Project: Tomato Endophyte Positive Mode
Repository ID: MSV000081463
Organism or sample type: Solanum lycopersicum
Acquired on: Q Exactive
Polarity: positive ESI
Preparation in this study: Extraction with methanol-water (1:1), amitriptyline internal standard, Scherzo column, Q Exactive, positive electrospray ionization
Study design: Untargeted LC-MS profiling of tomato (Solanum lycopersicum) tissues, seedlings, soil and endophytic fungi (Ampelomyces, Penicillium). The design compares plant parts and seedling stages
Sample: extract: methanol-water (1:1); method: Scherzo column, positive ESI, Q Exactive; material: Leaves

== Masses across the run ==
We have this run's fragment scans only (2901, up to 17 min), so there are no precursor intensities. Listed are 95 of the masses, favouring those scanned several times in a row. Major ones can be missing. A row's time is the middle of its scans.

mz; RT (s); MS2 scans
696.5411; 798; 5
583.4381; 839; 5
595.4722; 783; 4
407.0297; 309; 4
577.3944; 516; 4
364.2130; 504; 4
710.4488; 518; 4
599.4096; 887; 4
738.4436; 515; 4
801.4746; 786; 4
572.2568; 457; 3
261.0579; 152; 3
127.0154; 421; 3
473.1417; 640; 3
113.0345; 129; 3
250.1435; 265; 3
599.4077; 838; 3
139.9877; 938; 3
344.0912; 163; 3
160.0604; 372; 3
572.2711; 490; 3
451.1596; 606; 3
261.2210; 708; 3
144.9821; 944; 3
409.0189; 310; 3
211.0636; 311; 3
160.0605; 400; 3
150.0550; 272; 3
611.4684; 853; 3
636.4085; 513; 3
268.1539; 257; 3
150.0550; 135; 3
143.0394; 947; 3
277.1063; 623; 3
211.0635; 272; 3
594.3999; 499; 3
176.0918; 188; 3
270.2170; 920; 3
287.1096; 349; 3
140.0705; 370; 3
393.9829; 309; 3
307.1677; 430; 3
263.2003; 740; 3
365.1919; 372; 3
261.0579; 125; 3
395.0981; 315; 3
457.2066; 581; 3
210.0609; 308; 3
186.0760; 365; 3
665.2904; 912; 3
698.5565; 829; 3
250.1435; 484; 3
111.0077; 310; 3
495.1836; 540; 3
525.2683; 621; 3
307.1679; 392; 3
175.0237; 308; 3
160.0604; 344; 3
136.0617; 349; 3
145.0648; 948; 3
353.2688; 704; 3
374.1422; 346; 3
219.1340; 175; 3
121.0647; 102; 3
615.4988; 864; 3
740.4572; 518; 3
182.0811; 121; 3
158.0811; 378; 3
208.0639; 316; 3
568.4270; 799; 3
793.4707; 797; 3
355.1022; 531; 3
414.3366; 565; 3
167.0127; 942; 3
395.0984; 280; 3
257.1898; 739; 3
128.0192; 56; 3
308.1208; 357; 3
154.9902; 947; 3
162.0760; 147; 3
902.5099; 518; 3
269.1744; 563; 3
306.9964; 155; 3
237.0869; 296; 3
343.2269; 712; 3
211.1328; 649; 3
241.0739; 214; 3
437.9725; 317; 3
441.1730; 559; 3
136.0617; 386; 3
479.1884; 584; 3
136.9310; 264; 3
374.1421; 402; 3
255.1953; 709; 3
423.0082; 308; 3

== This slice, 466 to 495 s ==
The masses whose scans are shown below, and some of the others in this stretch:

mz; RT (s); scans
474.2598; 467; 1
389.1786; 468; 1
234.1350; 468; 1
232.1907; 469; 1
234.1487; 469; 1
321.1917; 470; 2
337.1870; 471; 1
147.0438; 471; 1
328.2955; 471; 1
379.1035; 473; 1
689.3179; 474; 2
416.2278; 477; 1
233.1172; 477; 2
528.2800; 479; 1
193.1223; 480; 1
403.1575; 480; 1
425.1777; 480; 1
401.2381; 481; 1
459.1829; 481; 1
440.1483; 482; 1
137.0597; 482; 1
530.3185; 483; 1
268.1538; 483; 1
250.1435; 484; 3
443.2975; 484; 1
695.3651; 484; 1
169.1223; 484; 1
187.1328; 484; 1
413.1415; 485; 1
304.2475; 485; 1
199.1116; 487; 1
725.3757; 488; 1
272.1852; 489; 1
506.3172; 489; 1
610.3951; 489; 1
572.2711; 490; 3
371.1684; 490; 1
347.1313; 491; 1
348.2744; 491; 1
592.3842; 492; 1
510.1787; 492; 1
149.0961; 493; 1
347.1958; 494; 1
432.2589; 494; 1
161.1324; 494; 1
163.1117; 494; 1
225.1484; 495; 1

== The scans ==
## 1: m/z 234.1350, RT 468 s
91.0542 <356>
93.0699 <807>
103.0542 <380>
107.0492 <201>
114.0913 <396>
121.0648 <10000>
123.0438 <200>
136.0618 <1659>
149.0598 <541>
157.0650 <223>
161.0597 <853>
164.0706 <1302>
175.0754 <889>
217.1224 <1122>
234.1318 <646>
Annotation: Ion C11H16N5O+, likely [M+H]+ of C11H15N5O; structure open. This scan alone may not settle the call.
Peaks: 136.0618 C5H6N5+ (loss of C6H10O); 121.0648 C8H9O+ (loss of C3H7N5); 93.0699 C7H9+ (loss of C4H7N5O)

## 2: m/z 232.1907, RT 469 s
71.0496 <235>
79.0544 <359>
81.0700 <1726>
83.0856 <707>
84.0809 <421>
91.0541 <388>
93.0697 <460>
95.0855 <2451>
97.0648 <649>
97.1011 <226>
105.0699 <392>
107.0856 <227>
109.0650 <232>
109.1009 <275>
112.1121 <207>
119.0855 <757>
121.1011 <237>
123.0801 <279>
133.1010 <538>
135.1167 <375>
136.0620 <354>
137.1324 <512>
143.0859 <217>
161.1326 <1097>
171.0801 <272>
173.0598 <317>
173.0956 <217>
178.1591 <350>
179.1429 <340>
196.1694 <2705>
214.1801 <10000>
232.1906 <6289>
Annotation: Ion C12H26NO3+, likely [M+H]+ of C12H25NO3; structure open.
Peaks: 232.1906 C12H26NO3+ precursor; 214.1801 C12H24NO2+ (loss of H2O); 196.1694 C12H22NO+ (loss of 2 H2O); 161.1326 C12H17+; 137.1324 C10H17+; 133.1010 C10H13+; 119.0855 C9H11+; 97.0648 C6H9O+; 95.0855 C7H11+; 93.0697 C7H9+; 84.0809 C5H10N+ (loss of C7H16O3); 83.0856 C6H11+ (loss of C6H15NO3); 81.0700 C6H9+

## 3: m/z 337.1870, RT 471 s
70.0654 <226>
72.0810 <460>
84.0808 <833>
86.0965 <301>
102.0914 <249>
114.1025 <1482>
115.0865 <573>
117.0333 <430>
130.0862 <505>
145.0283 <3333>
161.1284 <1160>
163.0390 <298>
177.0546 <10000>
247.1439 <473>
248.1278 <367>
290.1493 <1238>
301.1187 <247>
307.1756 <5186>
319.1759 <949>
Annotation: Ion C16H25N4O4+, likely [M+H]+ of C16H24N4O4; structure open. Class: Cinnamic acids and derivatives.
Peaks: 319.1759 C16H23N4O3+ (loss of H2O); 307.1756 C15H23N4O3+ (loss of CH2O); 290.1493 C15H20N3O3+ (loss of CH5NO); 247.1439 C14H19N2O2+ (loss of C2H6N2O2); 177.0546 C10H9O3+ (loss of C6H16N4O); 161.1284 C7H17N2O2+ (loss of C9H8N2O2); 145.0283 C9H5O2+ (loss of C7H20N4O2); 130.0862 C6H12NO2+; 117.0333 C8H5O+; 115.0865 C5H11N2O+; 114.1025 C5H12N3+; 84.0808 C5H10N+; 72.0810 C4H10N+

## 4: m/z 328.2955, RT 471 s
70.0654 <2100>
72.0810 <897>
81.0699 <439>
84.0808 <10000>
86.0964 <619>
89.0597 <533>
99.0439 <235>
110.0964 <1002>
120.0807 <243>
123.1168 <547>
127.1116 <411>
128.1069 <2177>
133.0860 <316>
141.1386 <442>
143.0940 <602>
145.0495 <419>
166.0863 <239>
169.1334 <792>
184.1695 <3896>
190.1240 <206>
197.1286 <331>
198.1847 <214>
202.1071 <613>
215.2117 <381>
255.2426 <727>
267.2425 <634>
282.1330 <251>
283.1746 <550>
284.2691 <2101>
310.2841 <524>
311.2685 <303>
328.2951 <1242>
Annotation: Ion C18H38N3O2+, likely [M+H]+ of C18H37N3O2; structure open.
Peaks: 328.2951 C18H38N3O2+ precursor; 310.2841 C18H36N3O+ (loss of H2O); 284.2691 C16H34N3O+ (loss of C2H4O); 267.2425 C16H31N2O+ (loss of C2H7NO); 255.2426 C15H31N2O+ (loss of C3H7NO); 184.1695 C11H22NO+ (loss of C7H16N2O); 169.1334 C9H17N2O+ (loss of C9H21NO); 141.1386 C8H17N2+ (loss of C10H21NO2); 128.1069 C7H14NO+; 127.1116 C8H15O+; 123.1168 C9H15+; 110.0964 C7H12N+; 86.0964 C5H12N+; 84.0808 C5H10N+; 81.0699 C6H9+; 72.0810 C4H10N+; 70.0654 C4H8N+

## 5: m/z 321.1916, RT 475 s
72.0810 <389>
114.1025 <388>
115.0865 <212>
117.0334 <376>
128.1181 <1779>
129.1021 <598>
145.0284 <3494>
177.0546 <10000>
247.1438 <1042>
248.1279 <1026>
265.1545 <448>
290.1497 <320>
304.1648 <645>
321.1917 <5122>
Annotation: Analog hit: Feruloyl agmatine | COc1cc(C=CC(=O)NCCCCN=C(N)N)ccc1O | [M+H]+ | delta +14.0157 | +CH2. So [M+H]+ of C16H24N4O3. Treat the relationship as a lead only.
Peaks: 321.1917 C16H25N4O3+ precursor; 304.1648 C16H22N3O3+ (loss of NH3); 290.1497 C15H20N3O3+ (loss of CH5N); 248.1279 C14H18NO3+ (loss of C2H7N3); 247.1438 C14H19N2O2+ (loss of C2H6N2O); 177.0546 C10H9O3+ (loss of C6H16N4); 145.0284 C9H5O2+ (loss of C7H20N4O); 129.1021 C6H13N2O+ (loss of C10H12N2O2); 128.1181 C6H14N3+ (loss of C10H11NO3); 117.0334 C8H5O+; 115.0865 C5H11N2O+; 114.1025 C5H12N3+

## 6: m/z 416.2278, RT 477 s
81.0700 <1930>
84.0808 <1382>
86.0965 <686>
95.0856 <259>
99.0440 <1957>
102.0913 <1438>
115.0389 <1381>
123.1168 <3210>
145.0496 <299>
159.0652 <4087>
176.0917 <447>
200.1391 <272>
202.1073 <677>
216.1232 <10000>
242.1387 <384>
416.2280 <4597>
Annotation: Ion C20H34NO8+, likely [M+H]+ of C20H33NO8; structure open.
Chance of each structure for C20H33NO8 [M+H]+: 18% COC(=O)CCC(=O)OCCN1C(C)(C)CC(OC(=O)CCC(=O)O)CC1(C)C (in silico); 82% other
Peaks: 416.2280 C20H34NO8+ precursor; 216.1232 C10H18NO4+; 202.1073 C9H16NO4+; 176.0917 C7H14NO4+; 159.0652 C7H11O4+; 123.1168 C9H15+; 115.0389 C5H7O3+; 102.0913 C5H12NO+; 99.0440 C5H7O2+; 86.0965 C5H12N+; 84.0808 C5H10N+; 81.0700 C6H9+

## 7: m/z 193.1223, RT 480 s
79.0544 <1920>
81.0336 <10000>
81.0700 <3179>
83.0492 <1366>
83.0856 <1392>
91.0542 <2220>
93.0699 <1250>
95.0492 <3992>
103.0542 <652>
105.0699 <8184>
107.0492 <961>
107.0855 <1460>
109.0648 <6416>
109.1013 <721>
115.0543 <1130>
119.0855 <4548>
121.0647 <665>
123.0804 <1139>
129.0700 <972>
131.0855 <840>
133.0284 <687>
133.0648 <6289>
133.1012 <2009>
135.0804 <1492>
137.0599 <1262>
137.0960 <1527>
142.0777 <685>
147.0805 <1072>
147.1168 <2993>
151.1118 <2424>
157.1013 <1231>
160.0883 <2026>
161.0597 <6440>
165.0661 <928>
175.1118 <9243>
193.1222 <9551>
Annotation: Ion formula C12H17O2+; adduct and structure open.
Peaks: 193.1222 C12H17O2+ precursor; 175.1118 C12H15O+ (loss of H2O); 160.0883 C11H12O+•; 157.1013 C12H13+ (loss of 2 H2O); 151.1118 C10H15O+ (loss of C2H2O); 147.1168 C11H15+ (loss of CH2O2); 147.0805 C10H11O+ (loss of C2H6O); 137.0960 C9H13O+ (loss of C3H4O); 137.0599 C8H9O2+ (loss of C4H8); 135.0804 C9H11O+ (loss of C3H6O); 133.1012 C10H13+ (loss of C2H4O2); 133.0648 C9H9O+ (loss of C3H8O); 131.0855 C10H11+ (loss of C2H6O2); 129.0700 C10H9+; 123.0804 C8H11O+ (loss of C4H6O); 121.0647 C8H9O+ (loss of C4H8O); 119.0855 C9H11+ (loss of C3H6O2); 115.0543 C9H7+; 109.1013 C8H13+ (loss of C4H4O2); 109.0648 C7H9O+ (loss of C5H8O); 107.0855 C8H11+ (loss of C4H6O2); 107.0492 C7H7O+ (loss of C5H10O); 105.0699 C8H9+ (loss of C4H8O2); 103.0542 C8H7+ (loss of C4H10O2); 95.0492 C6H7O+ (loss of C6H10O); 93.0699 C7H9+ (loss of C5H8O2); 91.0542 C7H7+ (loss of C5H10O2); 83.0856 C6H11+ (loss of C6H6O2); 83.0492 C5H7O+ (loss of C7H10O); 81.0700 C6H9+ (loss of C6H8O2); 81.0336 C5H5O+ (loss of C7H12O); 79.0544 C6H7+ (loss of C6H10O2)

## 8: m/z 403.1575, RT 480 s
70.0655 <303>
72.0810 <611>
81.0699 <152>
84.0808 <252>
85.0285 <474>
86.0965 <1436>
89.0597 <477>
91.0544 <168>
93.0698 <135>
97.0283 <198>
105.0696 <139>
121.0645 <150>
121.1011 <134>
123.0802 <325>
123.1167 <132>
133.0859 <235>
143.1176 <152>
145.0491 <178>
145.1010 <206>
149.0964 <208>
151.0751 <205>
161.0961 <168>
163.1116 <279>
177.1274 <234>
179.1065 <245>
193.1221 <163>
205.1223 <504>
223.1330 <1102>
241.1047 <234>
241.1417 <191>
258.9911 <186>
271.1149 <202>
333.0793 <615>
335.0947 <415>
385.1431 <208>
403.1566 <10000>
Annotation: Precursor loses C5H8 to 335.0947, C5H8O4 to 271.1149, C6H10O5 to 241.1047. Small ions: 163.1116 C11H15O+, 149.0964 C10H13O+, 145.1010 C11H13+, 143.1176 C7H15N2O+, 133.0859 C6H13O3+, 123.1167 C9H15+, 123.0802 C8H11O+, 121.1011 C9H13+, 121.0645 C8H9O+, 105.0696 C8H9+, 97.0283 C5H5O2+, 93.0698 C7H9+, 91.0544 C7H7+, 89.0597 C4H9O2+, 86.0965 C5H12N+, 85.0285 C4H5O2+, 84.0808 C5H10N+, 81.0699 C6H9+, 72.0810 C4H10N+, 70.0655 C4H8N+. Possible markers: 133.0859 (polyethylene glycol unit), 89.0597 (polyethylene glycol unit), 86.0965 (leucine or isoleucine immonium). Candidate ion formulas, none certain: C14H23N6O8+ 0.11.

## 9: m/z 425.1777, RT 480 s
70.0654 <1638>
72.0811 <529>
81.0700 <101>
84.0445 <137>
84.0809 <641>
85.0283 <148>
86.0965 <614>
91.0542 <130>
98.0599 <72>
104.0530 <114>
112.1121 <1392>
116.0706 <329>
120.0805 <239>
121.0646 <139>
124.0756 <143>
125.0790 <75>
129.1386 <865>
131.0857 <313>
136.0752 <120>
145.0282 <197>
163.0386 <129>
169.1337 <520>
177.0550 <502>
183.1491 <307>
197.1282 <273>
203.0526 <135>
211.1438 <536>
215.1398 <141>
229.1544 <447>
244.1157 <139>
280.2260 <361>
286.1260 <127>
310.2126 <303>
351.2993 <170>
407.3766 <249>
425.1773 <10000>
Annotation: Small ions: 169.1337 C9H17N2O+, 131.0857 C10H11+, 129.1386 C7H17N2+, 124.0756 C7H10NO+, 121.0646 C8H9O+, 120.0805 C8H10N+, 116.0706 C5H10NO2+, 112.1121 C7H14N+, 91.0542 C7H7+, 86.0965 C5H12N+, 85.0283 C4H5O2+, 84.0809 C5H10N+, 84.0445 C4H6NO+, 81.0700 C6H9+, 72.0811 C4H10N+, 70.0654 C4H8N+. Possible markers: 86.0965 (leucine or isoleucine immonium), 84.0809 (lysine or pipecolate immonium), 70.0654 (proline immonium). Candidate ion formulas, none certain: C17H25N6O7+ 0.11; C16H29N2O11+ 0.09.

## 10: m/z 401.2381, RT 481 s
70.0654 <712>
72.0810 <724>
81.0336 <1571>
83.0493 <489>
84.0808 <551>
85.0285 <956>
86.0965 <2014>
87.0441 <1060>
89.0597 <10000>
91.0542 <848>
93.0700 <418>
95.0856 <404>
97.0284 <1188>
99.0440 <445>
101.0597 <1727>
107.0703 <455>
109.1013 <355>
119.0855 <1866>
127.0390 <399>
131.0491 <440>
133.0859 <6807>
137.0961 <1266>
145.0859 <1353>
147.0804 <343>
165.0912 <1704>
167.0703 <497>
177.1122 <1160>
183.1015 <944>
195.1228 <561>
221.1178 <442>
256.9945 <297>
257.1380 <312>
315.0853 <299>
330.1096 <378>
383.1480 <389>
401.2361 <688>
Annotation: Small ions: 145.0859 C7H13O3+, 137.0961 C9H13O+, 133.0859 C6H13O3+, 119.0855 C9H11+, 101.0597 C5H9O2+, 97.0284 C5H5O2+, 91.0542 C7H7+, 89.0597 C4H9O2+, 87.0441 C4H7O2+, 86.0965 C5H12N+, 85.0285 C4H5O2+, 84.0808 C5H10N+, 81.0336 C5H5O+, 72.0810 C4H10N+, 70.0654 C4H8N+. Possible markers: 133.0859 (polyethylene glycol unit), 89.0597 (polyethylene glycol unit), 86.0965 (leucine or isoleucine immonium).

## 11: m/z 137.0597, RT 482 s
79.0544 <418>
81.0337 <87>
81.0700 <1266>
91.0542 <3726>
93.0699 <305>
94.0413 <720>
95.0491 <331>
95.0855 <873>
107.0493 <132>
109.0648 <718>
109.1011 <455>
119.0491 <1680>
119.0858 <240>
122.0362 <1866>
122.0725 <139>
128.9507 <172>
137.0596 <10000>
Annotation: Ion formula C8H9O2+; adduct and structure open.
Peaks: 137.0596 C8H9O2+ precursor; 122.0362 C7H6O2+•; 119.0491 C8H7O+ (loss of H2O); 109.0648 C7H9O+ (loss of CO); 95.0491 C6H7O+ (loss of C2H2O); 94.0413 C6H6O+•; 93.0699 C7H9+ (loss of CO2); 91.0542 C7H7+ (loss of CH2O2); 81.0700 C6H9+ (loss of C2O2); 79.0544 C6H7+ (loss of C2H2O2)

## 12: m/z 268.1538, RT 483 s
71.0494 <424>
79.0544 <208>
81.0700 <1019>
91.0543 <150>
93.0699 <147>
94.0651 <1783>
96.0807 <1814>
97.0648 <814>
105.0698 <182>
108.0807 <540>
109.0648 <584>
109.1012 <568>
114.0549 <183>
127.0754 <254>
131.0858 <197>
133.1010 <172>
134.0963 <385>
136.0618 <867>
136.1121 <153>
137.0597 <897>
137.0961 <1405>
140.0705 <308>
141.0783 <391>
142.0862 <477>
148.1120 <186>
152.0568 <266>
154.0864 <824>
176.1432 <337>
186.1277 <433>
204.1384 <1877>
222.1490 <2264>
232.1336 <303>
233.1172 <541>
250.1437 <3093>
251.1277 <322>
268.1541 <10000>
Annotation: Ion formula C14H22NO4+; adduct and structure open.
Peaks: 268.1541 C14H22NO4+ precursor; 251.1277 C14H19O4+ (loss of NH3); 250.1437 C14H20NO3+ (loss of H2O); 233.1172 C14H17O3+ (loss of H2O + NH3); 232.1336 C14H18NO2+ (loss of 2 H2O); 222.1490 C13H20NO2+ (loss of CH2O2); 204.1384 C13H18NO+ (loss of CH2O2 + H2O); 186.1277 C13H16N+; 176.1432 C12H18N+ (loss of C2H4O4); 154.0864 C8H12NO2+ (loss of C6H10O2); 148.1120 C10H14N+ (loss of C4H8O4); 142.0862 C7H12NO2+ (loss of C7H10O2); 140.0705 C7H10NO2+ (loss of C7H12O2); 137.0961 C9H13O+ (loss of C5H9NO3); 137.0597 C8H9O2+ (loss of C6H13NO2); 136.1121 C9H14N+ (loss of C5H8O4); 134.0963 C9H12N+ (loss of C5H10O4); 133.1010 C10H13+ (loss of C4H9NO4); 131.0858 C10H11+ (loss of C4H11NO4); 127.0754 C7H11O2+ (loss of C7H11NO2); 114.0549 C5H8NO2+ (loss of C9H14O2); 109.1012 C8H13+ (loss of C6H9NO4); 109.0648 C7H9O+ (loss of C7H13NO3); 108.0807 C7H10N+ (loss of C7H12O4); 105.0698 C8H9+ (loss of C6H13NO4); 97.0648 C6H9O+ (loss of C8H13NO3); 96.0807 C6H10N+ (loss of C8H12O4); 94.0651 C6H8N+ (loss of C8H14O4); 93.0699 C7H9+ (loss of C7H13NO4); 91.0543 C7H7+ (loss of C7H15NO4); 81.0700 C6H9+ (loss of C8H13NO4); 79.0544 C6H7+ (loss of C8H15NO4); 71.0494 C4H7O+ (loss of C10H15NO3)

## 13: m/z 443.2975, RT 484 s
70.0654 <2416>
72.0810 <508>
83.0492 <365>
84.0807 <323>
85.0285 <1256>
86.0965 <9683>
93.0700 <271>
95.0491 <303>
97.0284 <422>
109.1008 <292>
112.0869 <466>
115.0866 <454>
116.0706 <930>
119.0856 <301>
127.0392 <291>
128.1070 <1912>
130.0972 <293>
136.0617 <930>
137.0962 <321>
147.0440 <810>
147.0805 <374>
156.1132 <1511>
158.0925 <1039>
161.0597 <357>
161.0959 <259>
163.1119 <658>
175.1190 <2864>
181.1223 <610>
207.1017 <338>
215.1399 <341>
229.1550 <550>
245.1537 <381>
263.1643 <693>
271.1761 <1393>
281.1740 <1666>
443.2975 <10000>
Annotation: Ion C20H39N6O5+, likely [M+H]+ of C20H38N6O5; structure open.
Chance of each structure for C20H38N6O5 [M+H]+: 10% Leupeptin acid, CC(=O)NC(CC(C)C)C(=O)NC(CC(C)C)C(=O)NC(CCCN=C(N)N)C(=O)O; 90% other
Peaks: 443.2975 C20H39N6O5+ precursor; 281.1740 C16H25O4+ (loss of C4H14N6O); 271.1761 C12H23N4O3+ (loss of C8H16N2O2); 263.1643 C16H23O3+ (loss of C4H16N6O2); 229.1550 C11H21N2O3+; 181.1223 C11H17O2+; 175.1190 C6H15N4O2+; 163.1119 C11H15O+; 158.0925 C6H12N3O2+; 156.1132 C7H14N3O+; 147.0440 C9H7O2+; 136.0617 C5H6N5+; 128.1070 C7H14NO+; 116.0706 C5H10NO2+; 115.0866 C5H11N2O+; 112.0869 C5H10N3+; 97.0284 C5H5O2+; 86.0965 C5H12N+; 85.0285 C4H5O2+; 72.0810 C4H10N+; 70.0654 C4H8N+

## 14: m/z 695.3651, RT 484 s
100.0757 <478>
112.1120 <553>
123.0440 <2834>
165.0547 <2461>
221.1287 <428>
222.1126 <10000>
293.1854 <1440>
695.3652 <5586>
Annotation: Ion formula C37H51N4O9+; adduct and structure open. Class: Phenols.
Peaks: 695.3652 C37H51N4O9+ precursor; 293.1854 C16H25N2O3+; 222.1126 C12H16NO3+; 221.1287 C12H17N2O2+; 165.0547 C9H9O3+; 123.0440 C7H7O2+; 112.1120 C7H14N+; 100.0757 C5H10NO+

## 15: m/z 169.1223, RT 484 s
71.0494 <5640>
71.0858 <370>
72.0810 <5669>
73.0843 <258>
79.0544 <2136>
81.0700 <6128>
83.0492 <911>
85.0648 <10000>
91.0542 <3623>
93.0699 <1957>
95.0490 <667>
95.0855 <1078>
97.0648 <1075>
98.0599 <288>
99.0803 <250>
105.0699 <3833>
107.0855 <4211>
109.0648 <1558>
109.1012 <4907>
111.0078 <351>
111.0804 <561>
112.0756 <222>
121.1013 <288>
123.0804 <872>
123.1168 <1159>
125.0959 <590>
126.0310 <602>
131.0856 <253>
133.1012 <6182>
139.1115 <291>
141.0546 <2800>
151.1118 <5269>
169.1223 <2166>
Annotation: Ion formula C10H17O2+; adduct and structure open.
Peaks: 169.1223 C10H17O2+ precursor; 151.1118 C10H15O+ (loss of H2O); 133.1012 C10H13+ (loss of 2 H2O); 125.0959 C8H13O+ (loss of C2H4O); 123.1168 C9H15+ (loss of CH2O2); 123.0804 C8H11O+ (loss of C2H6O); 111.0804 C7H11O+ (loss of C3H6O); 109.1012 C8H13+ (loss of C2H4O2); 109.0648 C7H9O+ (loss of C3H8O); 107.0855 C8H11+ (loss of C2H6O2); 105.0699 C8H9+; 97.0648 C6H9O+ (loss of C4H8O); 95.0855 C7H11+ (loss of C3H6O2); 95.0490 C6H7O+ (loss of C4H10O); 93.0699 C7H9+ (loss of C3H8O2); 91.0542 C7H7+; 85.0648 C5H9O+ (loss of C5H8O); 83.0492 C5H7O+ (loss of C5H10O); 81.0700 C6H9+ (loss of C4H8O2); 79.0544 C6H7+ (loss of C4H10O2); 71.0494 C4H7O+ (loss of C6H10O)

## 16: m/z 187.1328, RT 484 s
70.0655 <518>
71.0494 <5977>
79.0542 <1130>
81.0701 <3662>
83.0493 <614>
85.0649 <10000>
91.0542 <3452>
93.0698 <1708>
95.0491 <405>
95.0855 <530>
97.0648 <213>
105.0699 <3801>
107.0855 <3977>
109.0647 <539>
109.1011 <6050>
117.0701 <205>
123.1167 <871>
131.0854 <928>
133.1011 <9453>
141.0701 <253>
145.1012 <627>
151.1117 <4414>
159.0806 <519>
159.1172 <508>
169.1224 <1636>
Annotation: Ion formula C10H19O3+; adduct and structure open. Possibly formed in the source.
Peaks: 169.1224 C10H17O2+ (loss of H2O); 151.1117 C10H15O+ (loss of 2 H2O); 133.1011 C10H13+ (loss of 3 H2O); 123.1167 C9H15+ (loss of CH2O2 + H2O); 109.1011 C8H13+ (loss of C2H6O3); 109.0647 C7H9O+; 107.0855 C8H11+; 105.0699 C8H9+; 95.0855 C7H11+ (loss of C3H8O3); 95.0491 C6H7O+; 93.0698 C7H9+; 91.0542 C7H7+; 85.0649 C5H9O+ (loss of C5H10O2); 83.0493 C5H7O+ (loss of C5H12O2); 81.0701 C6H9+ (loss of C4H10O3); 79.0542 C6H7+; 71.0494 C4H7O+ (loss of C6H12O2)

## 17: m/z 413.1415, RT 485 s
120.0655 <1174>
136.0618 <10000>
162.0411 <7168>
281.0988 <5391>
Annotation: [M+H]+ of N6-Threonylcarbamoyladenosine (C15H20N6O8); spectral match. CC(O)C(NC(=O)Nc1ncnc2c1ncn2C1OC(CO)C(O)C1O)C(=O)O.
Peaks: 281.0988 C10H13N6O4+ (*n1cnc2c(NC(=O)NC(C(=O)O)C(C)O)ncnc21); 162.0411 C6H4N5O+; 136.0618 C5H6N5+ protonated adenine; 120.0655 C4H10NO3+ (*NC(C(=O)O)C(C)O)

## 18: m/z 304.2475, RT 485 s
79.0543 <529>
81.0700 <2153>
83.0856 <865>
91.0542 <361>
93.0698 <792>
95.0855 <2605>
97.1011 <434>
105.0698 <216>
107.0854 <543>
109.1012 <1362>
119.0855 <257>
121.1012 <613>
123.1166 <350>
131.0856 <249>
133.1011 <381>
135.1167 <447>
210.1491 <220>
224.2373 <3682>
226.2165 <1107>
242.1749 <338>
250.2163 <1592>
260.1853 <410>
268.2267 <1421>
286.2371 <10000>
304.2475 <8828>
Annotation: Ion C16H34NO4+, likely [M+H]+ of C16H33NO4; structure open.
Peaks: 304.2475 C16H34NO4+ precursor; 286.2371 C16H32NO3+ (loss of H2O); 268.2267 C16H30NO2+ (loss of 2 H2O); 260.1853 C13H26NO4+ (loss of C3H8); 250.2163 C16H28NO+ (loss of 3 H2O); 226.2165 C14H28NO+ (loss of C2H6O3); 224.2373 C15H30N+ (loss of CH4O4); 135.1167 C10H15+; 121.1012 C9H13+; 109.1012 C8H13+; 107.0854 C8H11+; 97.1011 C7H13+; 95.0855 C7H11+; 93.0698 C7H9+; 83.0856 C6H11+; 81.0700 C6H9+; 79.0543 C6H7+

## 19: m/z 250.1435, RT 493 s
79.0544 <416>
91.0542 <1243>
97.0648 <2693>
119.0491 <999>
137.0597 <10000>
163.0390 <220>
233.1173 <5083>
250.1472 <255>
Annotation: Ion formula C14H20NO3+; adduct and structure open.
Peaks: 233.1173 C14H17O3+ (loss of NH3); 137.0597 C8H9O2+ (loss of C6H11NO); 119.0491 C8H7O+ (loss of C6H13NO2); 97.0648 C6H9O+ (loss of C8H11NO2); 91.0542 C7H7+ (loss of C7H13NO3); 79.0544 C6H7+ (loss of C8H13NO3)

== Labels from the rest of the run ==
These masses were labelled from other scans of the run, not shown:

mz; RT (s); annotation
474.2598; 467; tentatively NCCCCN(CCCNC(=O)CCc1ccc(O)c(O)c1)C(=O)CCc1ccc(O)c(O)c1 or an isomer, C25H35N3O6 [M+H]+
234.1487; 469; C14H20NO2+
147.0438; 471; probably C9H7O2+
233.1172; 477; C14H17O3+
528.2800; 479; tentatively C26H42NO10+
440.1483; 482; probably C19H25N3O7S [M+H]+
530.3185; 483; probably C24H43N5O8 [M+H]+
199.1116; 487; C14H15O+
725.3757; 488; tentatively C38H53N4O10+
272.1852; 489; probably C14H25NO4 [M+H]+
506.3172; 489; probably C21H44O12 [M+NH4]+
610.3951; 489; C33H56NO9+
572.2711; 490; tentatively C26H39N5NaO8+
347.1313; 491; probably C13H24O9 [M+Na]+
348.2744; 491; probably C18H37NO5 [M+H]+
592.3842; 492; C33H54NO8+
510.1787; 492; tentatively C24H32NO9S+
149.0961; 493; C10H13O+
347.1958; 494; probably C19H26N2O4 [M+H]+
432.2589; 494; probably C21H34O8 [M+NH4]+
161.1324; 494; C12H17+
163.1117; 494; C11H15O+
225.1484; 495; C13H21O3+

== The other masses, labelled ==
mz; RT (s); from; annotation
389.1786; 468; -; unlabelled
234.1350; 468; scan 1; probably C11H15N5O [M+H]+
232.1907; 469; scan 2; probably C12H25NO3 [M+H]+
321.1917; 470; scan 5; probably C16H24N4O3 [M+H]+
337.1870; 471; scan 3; probably C16H24N4O4 [M+H]+
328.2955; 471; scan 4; probably C18H37N3O2 [M+H]+
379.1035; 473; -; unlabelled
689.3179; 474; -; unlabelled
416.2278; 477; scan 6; probably C20H33NO8 [M+H]+
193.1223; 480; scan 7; C12H17O2+
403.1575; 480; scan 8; unlabelled
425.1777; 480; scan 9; unlabelled
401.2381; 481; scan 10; unlabelled
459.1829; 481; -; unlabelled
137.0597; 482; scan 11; C8H9O2+
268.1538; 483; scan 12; C14H22NO4+
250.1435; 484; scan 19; C14H20NO3+
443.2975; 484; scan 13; probably C20H38N6O5 [M+H]+
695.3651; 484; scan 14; C37H51N4O9+
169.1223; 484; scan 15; C10H17O2+
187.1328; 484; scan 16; C10H19O3+
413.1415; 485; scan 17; putatively N6-Threonylcarbamoyladenosine, C15H20N6O8 [M+H]+
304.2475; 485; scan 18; probably C16H33NO4 [M+H]+
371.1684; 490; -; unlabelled